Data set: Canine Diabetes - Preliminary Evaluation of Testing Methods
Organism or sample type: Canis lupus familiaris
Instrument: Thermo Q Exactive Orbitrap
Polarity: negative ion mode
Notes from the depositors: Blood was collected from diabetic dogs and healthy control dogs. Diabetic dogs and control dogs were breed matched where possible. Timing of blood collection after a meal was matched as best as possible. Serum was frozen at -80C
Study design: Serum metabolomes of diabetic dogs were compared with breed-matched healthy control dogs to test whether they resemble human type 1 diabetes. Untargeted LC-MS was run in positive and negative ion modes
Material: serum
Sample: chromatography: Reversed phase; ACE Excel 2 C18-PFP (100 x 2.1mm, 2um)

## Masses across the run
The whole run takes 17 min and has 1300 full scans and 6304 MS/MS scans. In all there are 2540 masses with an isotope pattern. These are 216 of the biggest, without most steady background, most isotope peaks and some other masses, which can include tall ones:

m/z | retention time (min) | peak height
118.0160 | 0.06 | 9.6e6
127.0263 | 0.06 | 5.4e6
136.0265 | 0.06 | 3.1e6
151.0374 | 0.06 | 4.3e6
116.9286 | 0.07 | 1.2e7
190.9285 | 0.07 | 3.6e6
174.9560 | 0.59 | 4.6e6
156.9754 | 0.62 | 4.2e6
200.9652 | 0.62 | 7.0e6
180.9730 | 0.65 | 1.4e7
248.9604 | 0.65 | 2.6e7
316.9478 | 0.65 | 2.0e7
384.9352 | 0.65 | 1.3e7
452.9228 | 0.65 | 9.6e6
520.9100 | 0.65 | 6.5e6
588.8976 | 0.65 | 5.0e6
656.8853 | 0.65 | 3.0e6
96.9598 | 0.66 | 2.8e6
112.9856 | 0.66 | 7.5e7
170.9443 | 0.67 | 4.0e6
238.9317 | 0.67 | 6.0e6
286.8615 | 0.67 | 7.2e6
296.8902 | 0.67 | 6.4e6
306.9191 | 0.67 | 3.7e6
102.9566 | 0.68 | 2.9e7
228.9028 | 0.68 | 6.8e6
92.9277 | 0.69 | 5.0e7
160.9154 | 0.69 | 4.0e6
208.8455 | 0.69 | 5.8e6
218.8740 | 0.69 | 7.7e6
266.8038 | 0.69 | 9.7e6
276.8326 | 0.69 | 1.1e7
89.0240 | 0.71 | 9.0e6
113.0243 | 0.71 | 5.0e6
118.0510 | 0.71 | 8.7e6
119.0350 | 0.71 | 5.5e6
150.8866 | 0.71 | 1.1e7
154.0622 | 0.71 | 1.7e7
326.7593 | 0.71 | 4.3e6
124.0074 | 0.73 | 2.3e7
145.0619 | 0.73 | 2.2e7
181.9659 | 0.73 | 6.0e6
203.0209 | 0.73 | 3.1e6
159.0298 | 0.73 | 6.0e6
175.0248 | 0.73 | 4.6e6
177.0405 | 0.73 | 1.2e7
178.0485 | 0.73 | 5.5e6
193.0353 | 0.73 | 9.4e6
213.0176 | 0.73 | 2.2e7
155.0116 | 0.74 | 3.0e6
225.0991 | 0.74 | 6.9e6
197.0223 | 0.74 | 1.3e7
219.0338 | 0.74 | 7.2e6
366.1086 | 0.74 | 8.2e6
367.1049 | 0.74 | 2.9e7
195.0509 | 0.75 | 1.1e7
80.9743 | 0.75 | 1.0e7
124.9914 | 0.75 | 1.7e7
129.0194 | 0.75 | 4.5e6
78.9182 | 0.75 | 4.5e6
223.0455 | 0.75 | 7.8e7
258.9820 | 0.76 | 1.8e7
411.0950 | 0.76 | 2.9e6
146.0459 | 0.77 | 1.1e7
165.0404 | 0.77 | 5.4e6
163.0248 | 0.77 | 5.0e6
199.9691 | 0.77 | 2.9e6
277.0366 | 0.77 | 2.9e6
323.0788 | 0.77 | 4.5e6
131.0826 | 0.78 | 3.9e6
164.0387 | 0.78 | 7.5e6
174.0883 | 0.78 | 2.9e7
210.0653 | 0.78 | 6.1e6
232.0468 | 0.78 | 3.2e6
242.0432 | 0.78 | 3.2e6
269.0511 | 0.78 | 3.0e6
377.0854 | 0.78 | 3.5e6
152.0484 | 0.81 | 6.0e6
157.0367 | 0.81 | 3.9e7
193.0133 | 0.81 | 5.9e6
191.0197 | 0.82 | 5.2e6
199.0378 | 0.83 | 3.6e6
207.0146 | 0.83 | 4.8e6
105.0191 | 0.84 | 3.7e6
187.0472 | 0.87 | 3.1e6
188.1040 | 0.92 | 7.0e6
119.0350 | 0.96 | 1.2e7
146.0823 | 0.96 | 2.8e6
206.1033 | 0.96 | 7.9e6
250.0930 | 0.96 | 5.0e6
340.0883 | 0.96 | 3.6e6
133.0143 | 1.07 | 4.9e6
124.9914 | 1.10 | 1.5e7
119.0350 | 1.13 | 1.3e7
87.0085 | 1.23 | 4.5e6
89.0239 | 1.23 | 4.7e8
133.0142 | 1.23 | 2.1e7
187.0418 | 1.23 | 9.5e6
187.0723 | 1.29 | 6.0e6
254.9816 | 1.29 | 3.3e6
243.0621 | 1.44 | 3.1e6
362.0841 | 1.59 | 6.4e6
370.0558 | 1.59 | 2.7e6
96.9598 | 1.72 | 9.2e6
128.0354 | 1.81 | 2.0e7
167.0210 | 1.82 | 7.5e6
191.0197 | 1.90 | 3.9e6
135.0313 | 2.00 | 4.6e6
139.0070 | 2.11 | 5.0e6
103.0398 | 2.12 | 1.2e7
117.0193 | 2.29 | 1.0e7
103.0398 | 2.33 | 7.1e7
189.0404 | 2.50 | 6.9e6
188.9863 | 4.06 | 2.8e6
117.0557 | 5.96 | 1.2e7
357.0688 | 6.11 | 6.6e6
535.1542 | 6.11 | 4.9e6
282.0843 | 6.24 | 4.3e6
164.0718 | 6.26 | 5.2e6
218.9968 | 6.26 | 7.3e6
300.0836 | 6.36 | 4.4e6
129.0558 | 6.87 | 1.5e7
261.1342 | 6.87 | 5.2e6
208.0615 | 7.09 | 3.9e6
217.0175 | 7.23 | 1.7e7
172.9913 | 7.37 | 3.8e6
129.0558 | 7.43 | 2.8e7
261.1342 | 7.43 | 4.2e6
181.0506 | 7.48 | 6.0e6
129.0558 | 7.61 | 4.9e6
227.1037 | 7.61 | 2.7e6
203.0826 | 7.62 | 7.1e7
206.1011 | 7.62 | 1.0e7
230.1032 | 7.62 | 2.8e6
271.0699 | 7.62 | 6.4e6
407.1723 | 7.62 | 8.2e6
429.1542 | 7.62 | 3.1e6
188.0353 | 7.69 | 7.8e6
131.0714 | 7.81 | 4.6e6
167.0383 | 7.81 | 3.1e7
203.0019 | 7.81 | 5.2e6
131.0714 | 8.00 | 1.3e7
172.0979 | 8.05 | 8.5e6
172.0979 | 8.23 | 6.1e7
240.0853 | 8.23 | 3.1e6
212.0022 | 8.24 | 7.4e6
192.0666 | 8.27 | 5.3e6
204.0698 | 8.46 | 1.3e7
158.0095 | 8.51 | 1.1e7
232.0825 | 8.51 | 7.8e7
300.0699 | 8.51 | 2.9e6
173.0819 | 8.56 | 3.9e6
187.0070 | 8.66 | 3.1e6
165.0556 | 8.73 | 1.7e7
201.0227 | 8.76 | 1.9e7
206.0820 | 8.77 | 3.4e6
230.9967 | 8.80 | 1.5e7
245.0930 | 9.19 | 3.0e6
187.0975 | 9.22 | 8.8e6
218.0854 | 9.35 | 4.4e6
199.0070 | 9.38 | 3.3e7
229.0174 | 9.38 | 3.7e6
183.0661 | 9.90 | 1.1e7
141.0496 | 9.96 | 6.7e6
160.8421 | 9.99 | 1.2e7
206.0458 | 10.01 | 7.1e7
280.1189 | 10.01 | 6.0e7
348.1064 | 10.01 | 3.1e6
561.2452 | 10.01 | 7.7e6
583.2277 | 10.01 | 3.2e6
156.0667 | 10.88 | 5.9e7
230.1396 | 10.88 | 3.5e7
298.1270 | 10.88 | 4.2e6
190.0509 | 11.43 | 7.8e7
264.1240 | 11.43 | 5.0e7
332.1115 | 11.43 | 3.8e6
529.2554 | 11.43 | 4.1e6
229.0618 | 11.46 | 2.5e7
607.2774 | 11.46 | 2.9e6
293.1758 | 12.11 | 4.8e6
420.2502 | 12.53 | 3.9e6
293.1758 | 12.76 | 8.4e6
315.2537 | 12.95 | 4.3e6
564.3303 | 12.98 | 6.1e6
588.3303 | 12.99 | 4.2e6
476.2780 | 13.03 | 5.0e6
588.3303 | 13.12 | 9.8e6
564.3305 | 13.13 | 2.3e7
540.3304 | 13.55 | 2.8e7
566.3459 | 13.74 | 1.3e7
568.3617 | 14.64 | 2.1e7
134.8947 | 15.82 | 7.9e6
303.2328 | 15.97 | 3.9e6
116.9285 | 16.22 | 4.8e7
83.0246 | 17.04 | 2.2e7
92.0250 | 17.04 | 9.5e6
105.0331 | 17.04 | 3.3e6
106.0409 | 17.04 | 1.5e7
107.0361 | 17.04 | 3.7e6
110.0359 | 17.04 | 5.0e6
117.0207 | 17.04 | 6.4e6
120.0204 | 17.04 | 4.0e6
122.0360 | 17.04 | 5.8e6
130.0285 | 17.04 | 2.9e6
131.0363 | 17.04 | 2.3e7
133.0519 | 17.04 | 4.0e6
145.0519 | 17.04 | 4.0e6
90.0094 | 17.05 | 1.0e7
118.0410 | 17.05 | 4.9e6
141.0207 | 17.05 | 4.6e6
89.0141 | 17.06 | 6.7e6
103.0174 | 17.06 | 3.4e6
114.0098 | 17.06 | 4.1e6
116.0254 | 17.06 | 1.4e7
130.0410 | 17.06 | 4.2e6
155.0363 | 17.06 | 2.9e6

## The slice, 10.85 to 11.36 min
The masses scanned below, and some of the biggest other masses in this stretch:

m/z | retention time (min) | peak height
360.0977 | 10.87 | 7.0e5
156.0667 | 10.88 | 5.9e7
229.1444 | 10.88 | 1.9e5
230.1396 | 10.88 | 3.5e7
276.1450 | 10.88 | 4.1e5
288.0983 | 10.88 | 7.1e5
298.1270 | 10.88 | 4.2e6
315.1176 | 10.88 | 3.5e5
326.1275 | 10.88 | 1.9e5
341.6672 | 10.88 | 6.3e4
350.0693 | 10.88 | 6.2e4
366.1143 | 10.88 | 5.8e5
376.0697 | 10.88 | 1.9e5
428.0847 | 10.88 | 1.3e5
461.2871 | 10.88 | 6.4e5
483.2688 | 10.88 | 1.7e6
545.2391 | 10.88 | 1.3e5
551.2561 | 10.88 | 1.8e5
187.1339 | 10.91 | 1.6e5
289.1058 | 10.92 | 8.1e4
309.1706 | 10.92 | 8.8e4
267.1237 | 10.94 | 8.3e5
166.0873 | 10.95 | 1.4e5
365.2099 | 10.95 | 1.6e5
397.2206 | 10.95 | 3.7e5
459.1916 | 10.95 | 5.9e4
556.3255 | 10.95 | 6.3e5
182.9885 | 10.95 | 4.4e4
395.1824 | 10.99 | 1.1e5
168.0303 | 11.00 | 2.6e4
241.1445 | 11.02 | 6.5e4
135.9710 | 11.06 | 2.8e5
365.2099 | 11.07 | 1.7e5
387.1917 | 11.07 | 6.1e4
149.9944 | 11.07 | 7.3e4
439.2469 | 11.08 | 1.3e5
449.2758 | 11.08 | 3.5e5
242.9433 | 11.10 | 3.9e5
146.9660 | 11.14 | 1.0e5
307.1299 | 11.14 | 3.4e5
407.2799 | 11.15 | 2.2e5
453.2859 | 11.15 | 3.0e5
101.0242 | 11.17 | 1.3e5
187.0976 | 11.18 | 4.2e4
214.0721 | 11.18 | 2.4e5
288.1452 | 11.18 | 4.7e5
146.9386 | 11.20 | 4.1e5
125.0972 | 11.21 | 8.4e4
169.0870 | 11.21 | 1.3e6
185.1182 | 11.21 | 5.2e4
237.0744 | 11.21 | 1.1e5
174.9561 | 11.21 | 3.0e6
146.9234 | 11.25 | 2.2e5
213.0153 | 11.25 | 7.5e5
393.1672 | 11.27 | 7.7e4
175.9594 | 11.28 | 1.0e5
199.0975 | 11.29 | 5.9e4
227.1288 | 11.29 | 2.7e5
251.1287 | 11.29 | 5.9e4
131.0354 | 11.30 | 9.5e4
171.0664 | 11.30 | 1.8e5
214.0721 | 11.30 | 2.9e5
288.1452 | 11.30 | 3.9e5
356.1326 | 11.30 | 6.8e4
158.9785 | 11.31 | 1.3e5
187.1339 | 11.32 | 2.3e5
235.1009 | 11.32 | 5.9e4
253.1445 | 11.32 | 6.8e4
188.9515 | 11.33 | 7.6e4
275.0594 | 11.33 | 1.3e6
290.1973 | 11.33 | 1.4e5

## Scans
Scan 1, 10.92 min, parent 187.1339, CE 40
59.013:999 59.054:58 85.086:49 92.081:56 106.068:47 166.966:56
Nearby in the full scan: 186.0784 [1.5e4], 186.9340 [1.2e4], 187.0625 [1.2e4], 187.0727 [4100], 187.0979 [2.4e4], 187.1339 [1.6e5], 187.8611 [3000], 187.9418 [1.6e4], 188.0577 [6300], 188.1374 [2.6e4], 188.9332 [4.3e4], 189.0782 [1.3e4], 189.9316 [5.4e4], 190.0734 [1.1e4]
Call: Composition C10H19O3-; not identified further.
Peak formulas, by exact mass: 59.013 = C2H3O2-

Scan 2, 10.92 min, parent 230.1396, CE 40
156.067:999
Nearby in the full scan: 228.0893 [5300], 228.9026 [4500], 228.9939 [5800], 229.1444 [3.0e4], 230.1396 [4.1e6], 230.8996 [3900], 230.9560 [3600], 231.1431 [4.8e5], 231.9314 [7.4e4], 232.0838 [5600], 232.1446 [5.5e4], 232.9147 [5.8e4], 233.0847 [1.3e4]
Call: Ion C11H20NO4-, likely [M-H]- of C11H21NO4; structure open.
Peak formulas, by exact mass: 156.067 = C7H10NO3-
Candidates for C11H21NO4 [M-H]-, with the chance of each: CC(C)CC(NC(=O)OC(C)(C)C)C(=O)O: 0.26; Boc-isoleucine, CCC(C)C(NC(=O)OC(C)(C)C)C(=O)O: 0.07; CC(C)(C)OC(=O)NC(C(=O)O)C(C)(C)C: 0.05; something else: 0.62

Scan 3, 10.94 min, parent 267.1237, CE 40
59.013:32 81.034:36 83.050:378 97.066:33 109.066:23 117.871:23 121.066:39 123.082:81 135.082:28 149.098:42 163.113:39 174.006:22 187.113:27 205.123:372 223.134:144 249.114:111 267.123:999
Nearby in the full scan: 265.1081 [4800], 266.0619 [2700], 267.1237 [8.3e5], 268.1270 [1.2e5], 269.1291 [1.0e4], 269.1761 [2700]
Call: Ion C14H19O5-, likely [M-H]- of C14H20O5; structure open.
Peak formulas, by exact mass: 267.123 = C14H19O5- precursor; 223.134 = C13H19O3-; 205.123 = C13H17O2-; 187.113 = C13H15O-; 163.113 = C11H15O-; 149.098 = C10H13O-; 135.082 = C9H11O-; 123.082 = C8H11O-; 121.066 = C8H9O-; 109.066 = C7H9O-; 97.066 = C6H9O-; 83.050 = C5H7O-; 81.034 = C5H5O-; 59.013 = C2H3O2-

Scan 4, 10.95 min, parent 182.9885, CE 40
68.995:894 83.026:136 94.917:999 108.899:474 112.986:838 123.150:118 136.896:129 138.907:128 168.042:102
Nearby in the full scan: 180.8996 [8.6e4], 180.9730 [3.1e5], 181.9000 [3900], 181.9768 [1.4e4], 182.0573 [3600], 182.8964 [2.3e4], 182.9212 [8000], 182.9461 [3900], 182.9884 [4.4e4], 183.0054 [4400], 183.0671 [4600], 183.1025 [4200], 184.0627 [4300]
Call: Best ion formula, uncertain: C3HF6O2-. The call may need more than this one scan. Some main peaks are unassigned, so the spectrum may be mixed. The spectrum may be mixed.

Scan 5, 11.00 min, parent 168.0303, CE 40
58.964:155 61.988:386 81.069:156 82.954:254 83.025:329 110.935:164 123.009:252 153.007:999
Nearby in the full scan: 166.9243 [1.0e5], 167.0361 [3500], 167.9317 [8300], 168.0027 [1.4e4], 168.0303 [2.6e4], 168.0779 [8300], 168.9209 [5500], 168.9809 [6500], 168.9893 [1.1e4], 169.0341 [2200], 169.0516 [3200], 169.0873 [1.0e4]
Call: Best ion formula, uncertain: C7H6NO4-. A better scan would help confirm this. The spectrum may be mixed.

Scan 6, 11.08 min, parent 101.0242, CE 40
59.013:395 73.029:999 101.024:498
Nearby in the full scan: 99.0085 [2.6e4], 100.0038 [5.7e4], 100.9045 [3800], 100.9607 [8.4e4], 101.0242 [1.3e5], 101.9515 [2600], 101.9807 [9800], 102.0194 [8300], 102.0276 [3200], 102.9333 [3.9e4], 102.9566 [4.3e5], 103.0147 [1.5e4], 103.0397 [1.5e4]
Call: Composition C4H5O3-; not identified further.
Peak formulas, by exact mass: 101.024 = C4H5O3- precursor; 73.029 = C3H5O2-; 59.013 = C2H3O2-

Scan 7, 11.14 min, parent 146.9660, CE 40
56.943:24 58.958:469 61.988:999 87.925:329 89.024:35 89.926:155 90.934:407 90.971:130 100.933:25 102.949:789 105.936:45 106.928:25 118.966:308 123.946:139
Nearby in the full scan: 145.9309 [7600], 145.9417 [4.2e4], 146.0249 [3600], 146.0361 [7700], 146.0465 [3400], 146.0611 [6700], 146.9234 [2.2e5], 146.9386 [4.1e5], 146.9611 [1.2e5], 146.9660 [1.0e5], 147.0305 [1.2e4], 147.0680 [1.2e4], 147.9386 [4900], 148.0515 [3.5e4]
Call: Reads as inorganic or metal-containing ion. The spectrum may be mixed.

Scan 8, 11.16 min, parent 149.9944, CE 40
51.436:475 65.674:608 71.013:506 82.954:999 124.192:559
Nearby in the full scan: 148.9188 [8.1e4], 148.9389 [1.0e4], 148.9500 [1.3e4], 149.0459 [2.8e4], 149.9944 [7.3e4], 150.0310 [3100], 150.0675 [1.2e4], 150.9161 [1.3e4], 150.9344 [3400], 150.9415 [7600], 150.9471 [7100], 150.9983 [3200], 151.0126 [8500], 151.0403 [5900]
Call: Reads as inorganic or metal-containing ion. A better scan would help confirm this.

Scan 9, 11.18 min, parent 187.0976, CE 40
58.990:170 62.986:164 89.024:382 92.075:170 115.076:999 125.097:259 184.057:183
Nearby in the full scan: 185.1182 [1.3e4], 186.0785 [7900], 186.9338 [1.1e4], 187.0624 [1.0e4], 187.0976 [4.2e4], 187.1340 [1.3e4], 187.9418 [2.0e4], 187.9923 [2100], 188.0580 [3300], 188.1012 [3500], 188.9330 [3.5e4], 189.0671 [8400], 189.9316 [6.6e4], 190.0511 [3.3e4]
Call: Ion C9H15O4-, likely [M-H]- of C9H16O4; structure open.
Peak formulas, by exact mass: 125.097 = C8H13O-; 115.076 = C6H11O2-; 89.024 = C3H5O3-

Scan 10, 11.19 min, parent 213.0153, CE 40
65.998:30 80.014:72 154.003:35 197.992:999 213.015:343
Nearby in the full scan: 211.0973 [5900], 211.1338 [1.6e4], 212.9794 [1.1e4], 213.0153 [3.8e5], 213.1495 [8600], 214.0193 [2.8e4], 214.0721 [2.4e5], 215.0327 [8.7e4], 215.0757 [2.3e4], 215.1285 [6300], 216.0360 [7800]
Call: Best ion formula, uncertain: C7H5N2O6-.
Peak formulas, by exact mass: 213.015 = C7H5N2O6- precursor; 80.014 = C4H2NO-

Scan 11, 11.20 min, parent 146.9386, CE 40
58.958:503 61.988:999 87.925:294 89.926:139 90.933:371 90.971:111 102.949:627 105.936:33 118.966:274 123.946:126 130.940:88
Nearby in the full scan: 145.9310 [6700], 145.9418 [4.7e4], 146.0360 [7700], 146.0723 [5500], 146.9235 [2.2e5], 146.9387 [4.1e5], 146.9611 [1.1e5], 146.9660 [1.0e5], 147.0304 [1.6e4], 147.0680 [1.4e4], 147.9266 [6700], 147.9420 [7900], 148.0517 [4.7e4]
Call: Reads as inorganic or metal-containing ion. The spectrum may be mixed.

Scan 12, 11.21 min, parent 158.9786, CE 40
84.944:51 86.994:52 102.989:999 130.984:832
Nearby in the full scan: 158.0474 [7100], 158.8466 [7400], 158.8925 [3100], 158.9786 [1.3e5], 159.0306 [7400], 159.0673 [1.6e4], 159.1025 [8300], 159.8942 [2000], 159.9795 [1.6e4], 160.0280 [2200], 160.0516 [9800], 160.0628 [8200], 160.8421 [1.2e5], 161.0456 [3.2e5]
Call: Probably not a sample metabolite as such: magnesium adduct ion, MgC3H3O6-.

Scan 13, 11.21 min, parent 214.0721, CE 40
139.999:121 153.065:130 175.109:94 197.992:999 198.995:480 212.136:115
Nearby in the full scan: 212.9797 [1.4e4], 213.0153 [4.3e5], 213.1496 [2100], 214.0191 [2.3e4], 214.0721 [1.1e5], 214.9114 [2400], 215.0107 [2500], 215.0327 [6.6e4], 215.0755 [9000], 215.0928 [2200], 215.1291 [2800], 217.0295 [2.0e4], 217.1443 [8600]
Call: Composition C9H12NO5-; not identified further. A better scan would help confirm this. Some main peaks are unassigned, so the spectrum may be mixed.

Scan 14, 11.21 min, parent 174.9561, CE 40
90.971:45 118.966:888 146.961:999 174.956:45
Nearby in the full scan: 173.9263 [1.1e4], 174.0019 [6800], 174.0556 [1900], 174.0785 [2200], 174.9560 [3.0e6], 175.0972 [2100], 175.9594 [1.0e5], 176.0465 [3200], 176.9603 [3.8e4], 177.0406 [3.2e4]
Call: Probably not a sample metabolite as such: calcium adduct ion, CaC3H3O6-.

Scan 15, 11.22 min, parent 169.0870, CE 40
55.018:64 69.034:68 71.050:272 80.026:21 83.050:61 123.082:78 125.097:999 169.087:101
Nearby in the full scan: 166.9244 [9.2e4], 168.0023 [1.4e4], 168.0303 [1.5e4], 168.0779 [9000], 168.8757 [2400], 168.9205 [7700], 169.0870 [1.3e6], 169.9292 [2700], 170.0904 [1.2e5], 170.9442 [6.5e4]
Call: Composition C9H13O3-; not identified further. Another ion of the same compound would help confirm this.
Peak formulas, by exact mass: 169.087 = C9H13O3- precursor; 125.097 = C8H13O-; 123.082 = C8H11O-; 83.050 = C5H7O-; 71.050 = C4H7O-; 69.034 = C4H5O-; 55.018 = C3H3O-

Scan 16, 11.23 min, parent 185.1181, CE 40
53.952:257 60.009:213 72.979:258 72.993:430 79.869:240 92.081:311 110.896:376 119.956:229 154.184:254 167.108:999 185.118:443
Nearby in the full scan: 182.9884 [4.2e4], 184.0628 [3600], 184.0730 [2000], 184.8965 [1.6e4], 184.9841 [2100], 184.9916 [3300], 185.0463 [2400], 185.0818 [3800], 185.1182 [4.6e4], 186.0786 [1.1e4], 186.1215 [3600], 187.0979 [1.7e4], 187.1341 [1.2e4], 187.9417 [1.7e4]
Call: Ion C10H17O3-, likely [M-H]- of C10H18O3; structure open. Some main peaks are unassigned, so the spectrum may be mixed.

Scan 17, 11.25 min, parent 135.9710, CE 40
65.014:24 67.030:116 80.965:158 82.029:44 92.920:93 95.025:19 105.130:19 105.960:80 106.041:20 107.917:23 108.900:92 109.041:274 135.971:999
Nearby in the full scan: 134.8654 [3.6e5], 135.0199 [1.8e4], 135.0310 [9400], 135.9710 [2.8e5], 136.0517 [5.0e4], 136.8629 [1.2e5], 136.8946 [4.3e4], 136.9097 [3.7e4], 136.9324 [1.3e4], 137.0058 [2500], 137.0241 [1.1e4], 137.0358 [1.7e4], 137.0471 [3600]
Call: Ion C2H2NO4S-, likely [M-H]- of C2H3NO4S; structure open.

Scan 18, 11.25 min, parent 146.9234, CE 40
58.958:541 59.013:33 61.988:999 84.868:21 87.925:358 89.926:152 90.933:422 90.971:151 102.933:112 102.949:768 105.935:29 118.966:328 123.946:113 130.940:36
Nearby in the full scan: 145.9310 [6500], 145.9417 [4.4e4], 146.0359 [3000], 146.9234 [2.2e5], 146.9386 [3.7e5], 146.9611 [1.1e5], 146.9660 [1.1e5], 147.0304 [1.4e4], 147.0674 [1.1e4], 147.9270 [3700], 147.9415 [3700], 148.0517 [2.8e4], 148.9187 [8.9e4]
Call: Reads as inorganic or metal-containing ion. The spectrum may be mixed.

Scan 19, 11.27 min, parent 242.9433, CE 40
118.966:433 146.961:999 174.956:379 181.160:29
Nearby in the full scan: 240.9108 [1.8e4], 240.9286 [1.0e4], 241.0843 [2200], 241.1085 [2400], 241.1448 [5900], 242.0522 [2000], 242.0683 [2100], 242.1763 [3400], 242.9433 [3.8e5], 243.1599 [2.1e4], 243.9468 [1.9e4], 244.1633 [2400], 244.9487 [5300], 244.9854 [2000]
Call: Reads as inorganic or metal-containing ion. A better scan would help confirm this.

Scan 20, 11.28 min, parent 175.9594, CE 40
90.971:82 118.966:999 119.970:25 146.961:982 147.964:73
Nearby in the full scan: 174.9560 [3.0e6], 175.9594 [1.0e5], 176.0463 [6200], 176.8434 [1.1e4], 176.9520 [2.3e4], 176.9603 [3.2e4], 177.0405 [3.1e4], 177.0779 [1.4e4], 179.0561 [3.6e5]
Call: Reads as inorganic or metal-containing ion.

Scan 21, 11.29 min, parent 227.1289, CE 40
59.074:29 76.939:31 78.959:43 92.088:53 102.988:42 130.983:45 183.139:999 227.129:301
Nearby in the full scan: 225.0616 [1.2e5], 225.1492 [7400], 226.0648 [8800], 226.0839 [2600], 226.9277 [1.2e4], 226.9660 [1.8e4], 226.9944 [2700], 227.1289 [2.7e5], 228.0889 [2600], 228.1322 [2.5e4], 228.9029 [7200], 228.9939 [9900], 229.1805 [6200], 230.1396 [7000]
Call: Ion C12H19O4-, likely [M-H]- of C12H20O4; structure open.
Peak formulas, by exact mass: 227.129 = C12H19O4- precursor; 183.139 = C11H19O2-

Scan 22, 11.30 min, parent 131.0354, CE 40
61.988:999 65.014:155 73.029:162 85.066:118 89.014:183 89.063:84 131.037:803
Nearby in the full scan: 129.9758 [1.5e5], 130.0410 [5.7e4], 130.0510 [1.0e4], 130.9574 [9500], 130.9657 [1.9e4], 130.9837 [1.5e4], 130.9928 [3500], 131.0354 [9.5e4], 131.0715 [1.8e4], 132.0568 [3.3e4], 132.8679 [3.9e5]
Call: Not annotated.

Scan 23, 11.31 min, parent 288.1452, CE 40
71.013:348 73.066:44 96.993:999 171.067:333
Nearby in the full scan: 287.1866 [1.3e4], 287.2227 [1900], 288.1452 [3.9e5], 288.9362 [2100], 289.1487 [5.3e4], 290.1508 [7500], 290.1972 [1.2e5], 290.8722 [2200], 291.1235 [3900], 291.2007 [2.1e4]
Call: Likely CC(C)(C)OC(=O)CC(NC(=O)OC(C)(C)C)C(=O)O (C13H23NO6, [M-H]-).
Peak formulas, by exact mass: 171.067 = C8H11O4-; 96.993 = C4HO3-; 73.066 = C4H9O-; 71.013 = C3H3O2-
Candidates for C13H23NO6 [M-H]-, with the chance of each: CC(C)(C)OC(=O)CC(NC(=O)OC(C)(C)C)C(=O)O: 0.77; Boc-d-asp-otbu, CC(C)(C)OC(=O)NC(CC(=O)O)C(=O)OC(C)(C)C: 0.03; something else: 0.20

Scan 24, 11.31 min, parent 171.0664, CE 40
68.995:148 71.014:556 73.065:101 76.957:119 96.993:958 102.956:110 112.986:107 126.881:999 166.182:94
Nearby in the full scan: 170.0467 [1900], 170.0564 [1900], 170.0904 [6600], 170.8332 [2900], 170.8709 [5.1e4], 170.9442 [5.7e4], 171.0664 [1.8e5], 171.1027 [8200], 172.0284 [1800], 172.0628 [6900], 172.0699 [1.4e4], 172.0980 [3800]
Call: Ion C8H11O4-, likely [M-H]- of C8H12O4; structure open.
Peak formulas, by exact mass: 96.993 = C4HO3-; 73.065 = C4H9O-; 71.014 = C3H3O2-
Candidates for C8H12O4 [M-H]-, with the chance of each: 4-[(2-methylpropan-2-yl)oxy]-4-oxobut-2-enoic acid, CC(C)(C)OC(=O)C=CC(=O)O: 0.26; something else: 0.74

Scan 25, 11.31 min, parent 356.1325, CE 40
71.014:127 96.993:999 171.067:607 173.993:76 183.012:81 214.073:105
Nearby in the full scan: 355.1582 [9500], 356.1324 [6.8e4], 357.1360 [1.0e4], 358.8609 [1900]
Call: Comes out with scan 23, and the two masses fit one molecule, C13H23NO6, as [M-H]- there and [M-H+HCOONa]- here. Tentatively CC(C)(C)OC(=O)CC(NC(=O)OC(C)(C)C)C(=O)O (C13H23NO6, [M-H+HCOONa]-). Another ion of the same compound would help confirm this.
Peak formulas, by exact mass: 214.073 = C9H12NO5-; 171.067 = C8H11O4-; 96.993 = C4HO3-; 71.014 = C3H3O2-

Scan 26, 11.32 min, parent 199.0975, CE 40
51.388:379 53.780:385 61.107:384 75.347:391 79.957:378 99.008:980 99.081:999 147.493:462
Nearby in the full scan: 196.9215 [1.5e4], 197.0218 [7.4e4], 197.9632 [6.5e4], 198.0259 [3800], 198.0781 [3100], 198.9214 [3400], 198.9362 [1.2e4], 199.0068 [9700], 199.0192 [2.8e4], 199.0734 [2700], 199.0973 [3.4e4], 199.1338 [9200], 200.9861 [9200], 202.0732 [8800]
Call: Composition C10H15O4-; not identified further. Some main peaks are unassigned, so the spectrum may be mixed. The spectrum may be mixed.

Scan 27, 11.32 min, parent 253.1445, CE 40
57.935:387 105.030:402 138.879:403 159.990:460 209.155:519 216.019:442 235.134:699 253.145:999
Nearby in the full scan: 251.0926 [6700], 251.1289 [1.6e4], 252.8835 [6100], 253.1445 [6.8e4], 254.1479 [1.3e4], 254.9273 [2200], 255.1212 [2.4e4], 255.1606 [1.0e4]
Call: Best ion formula, uncertain: C14H21O4-.

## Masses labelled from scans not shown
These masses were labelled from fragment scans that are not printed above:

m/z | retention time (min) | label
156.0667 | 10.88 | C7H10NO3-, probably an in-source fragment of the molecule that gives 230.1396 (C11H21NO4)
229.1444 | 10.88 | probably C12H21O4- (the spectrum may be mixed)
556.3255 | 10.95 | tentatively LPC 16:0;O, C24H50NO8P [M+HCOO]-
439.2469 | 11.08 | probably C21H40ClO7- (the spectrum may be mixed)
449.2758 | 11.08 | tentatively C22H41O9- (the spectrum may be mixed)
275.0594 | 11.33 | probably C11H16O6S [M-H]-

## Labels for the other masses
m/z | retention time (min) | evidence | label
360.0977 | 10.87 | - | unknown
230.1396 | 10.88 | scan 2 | probably C11H21NO4 [M-H]-
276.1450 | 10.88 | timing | probably [M+HCOO]- of the molecule that gives 230.1396 (C11H21NO4)
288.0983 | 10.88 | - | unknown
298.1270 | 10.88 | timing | probably [M-H+HCOONa]- of the molecule that gives 230.1396 (C11H21NO4)
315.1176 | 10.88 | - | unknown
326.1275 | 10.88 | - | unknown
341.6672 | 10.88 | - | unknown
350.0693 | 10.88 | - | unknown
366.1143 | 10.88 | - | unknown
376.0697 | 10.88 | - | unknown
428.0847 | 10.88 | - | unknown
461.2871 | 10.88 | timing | probably [2M-H]- of the molecule that gives 230.1396 (C11H21NO4)
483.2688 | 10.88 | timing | probably [2M+Na-2H]- of the molecule that gives 230.1396 (C11H21NO4)
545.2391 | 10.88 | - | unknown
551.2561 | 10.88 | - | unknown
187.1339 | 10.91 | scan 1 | C10H19O3-
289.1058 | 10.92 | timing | probably [M+Na-2H]- of the molecule that gives 267.1237 (C14H20O5)
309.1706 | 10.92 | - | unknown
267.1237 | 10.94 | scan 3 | probably C14H20O5 [M-H]-
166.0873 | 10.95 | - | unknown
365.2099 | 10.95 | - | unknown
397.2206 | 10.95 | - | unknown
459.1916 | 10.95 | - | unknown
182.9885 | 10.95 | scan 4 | tentatively C3HF6O2- (the spectrum may be mixed)
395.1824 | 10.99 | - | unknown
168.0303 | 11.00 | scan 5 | tentatively C7H6NO4- (the spectrum may be mixed)
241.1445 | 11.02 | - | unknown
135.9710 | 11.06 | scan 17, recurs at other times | probably C2H3NO4S [M-H]- (perhaps background, or a peak's tail)
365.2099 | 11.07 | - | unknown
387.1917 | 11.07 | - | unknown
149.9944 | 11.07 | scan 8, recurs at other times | probably an inorganic or metal-containing ion (perhaps background, or a peak's tail)
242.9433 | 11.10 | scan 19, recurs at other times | probably an inorganic or metal-containing ion (perhaps background, or a peak's tail)
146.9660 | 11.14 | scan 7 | probably an inorganic or metal-containing ion
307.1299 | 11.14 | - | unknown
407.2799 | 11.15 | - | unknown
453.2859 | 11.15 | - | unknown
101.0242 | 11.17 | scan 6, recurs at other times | C4H5O3- (perhaps background, or a peak's tail)
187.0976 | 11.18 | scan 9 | probably C9H16O4 [M-H]-
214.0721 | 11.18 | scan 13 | probably C9H12NO5- (the spectrum may be mixed)
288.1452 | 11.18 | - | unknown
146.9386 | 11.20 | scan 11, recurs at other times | probably an inorganic or metal-containing ion (perhaps background, or a peak's tail)
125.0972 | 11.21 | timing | probably an in-source fragment of the molecule that gives 169.0870 (C9H13O3-)
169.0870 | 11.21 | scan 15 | probably C9H13O3-
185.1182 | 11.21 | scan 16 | probably C10H18O3 [M-H]- (the spectrum may be mixed)
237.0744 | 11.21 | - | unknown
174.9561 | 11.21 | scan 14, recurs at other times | probably a calcium adduct ion (perhaps background, or a peak's tail)
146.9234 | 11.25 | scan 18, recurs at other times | probably an inorganic or metal-containing ion (perhaps background, or a peak's tail)
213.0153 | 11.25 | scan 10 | tentatively C7H5N2O6-
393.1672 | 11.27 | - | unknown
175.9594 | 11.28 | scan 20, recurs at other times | probably an inorganic or metal-containing ion (perhaps background, or a peak's tail)
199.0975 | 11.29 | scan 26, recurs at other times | probably C10H15O4- (the spectrum may be mixed) (perhaps background, or a peak's tail)
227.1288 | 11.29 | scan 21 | probably C12H20O4 [M-H]-
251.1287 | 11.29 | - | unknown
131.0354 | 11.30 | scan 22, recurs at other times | unknown (perhaps background, or a peak's tail)
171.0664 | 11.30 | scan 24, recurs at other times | probably C8H12O4 [M-H]- (perhaps background, or a peak's tail)
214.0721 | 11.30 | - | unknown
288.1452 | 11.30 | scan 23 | likely CC(C)(C)OC(=O)CC(NC(=O)OC(C)(C)C)C(=O)O, C13H23NO6 [M-H]-
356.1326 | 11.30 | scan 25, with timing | probably [M-H+HCOONa]- of the molecule that gives 288.1452 (likely CC(C)(C)OC(=O)CC(NC(=O)OC(C)(C)C)C(=O)O)
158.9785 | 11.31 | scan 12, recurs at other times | probably a magnesium adduct ion (perhaps background, or a peak's tail)
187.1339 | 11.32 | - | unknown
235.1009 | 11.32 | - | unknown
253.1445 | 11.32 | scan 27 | tentatively C14H21O4-
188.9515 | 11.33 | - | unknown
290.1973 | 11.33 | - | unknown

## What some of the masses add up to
- At 10.88 min, 6 masses probably come from one molecule, C11H21NO4: 230.1396 [M-H]-, 276.1450 [M+HCOO]-, 298.1270 [M-H+HCOONa]-, 461.2871 [2M-H]-, 483.2688 [2M+Na-2H]- and 156.0667 fragment.
- At 10.94 min, 2 masses probably come from one molecule, C14H20O5: 267.1237 [M-H]- and 289.1058 [M+Na-2H]-.
- At 11.30 min, 2 masses probably come from one molecule, likely CC(C)(C)OC(=O)CC(NC(=O)OC(C)(C)C)C(=O)O (C13H23NO6): 288.1452 [M-H]- and 356.1326 [M-H+HCOONa]-.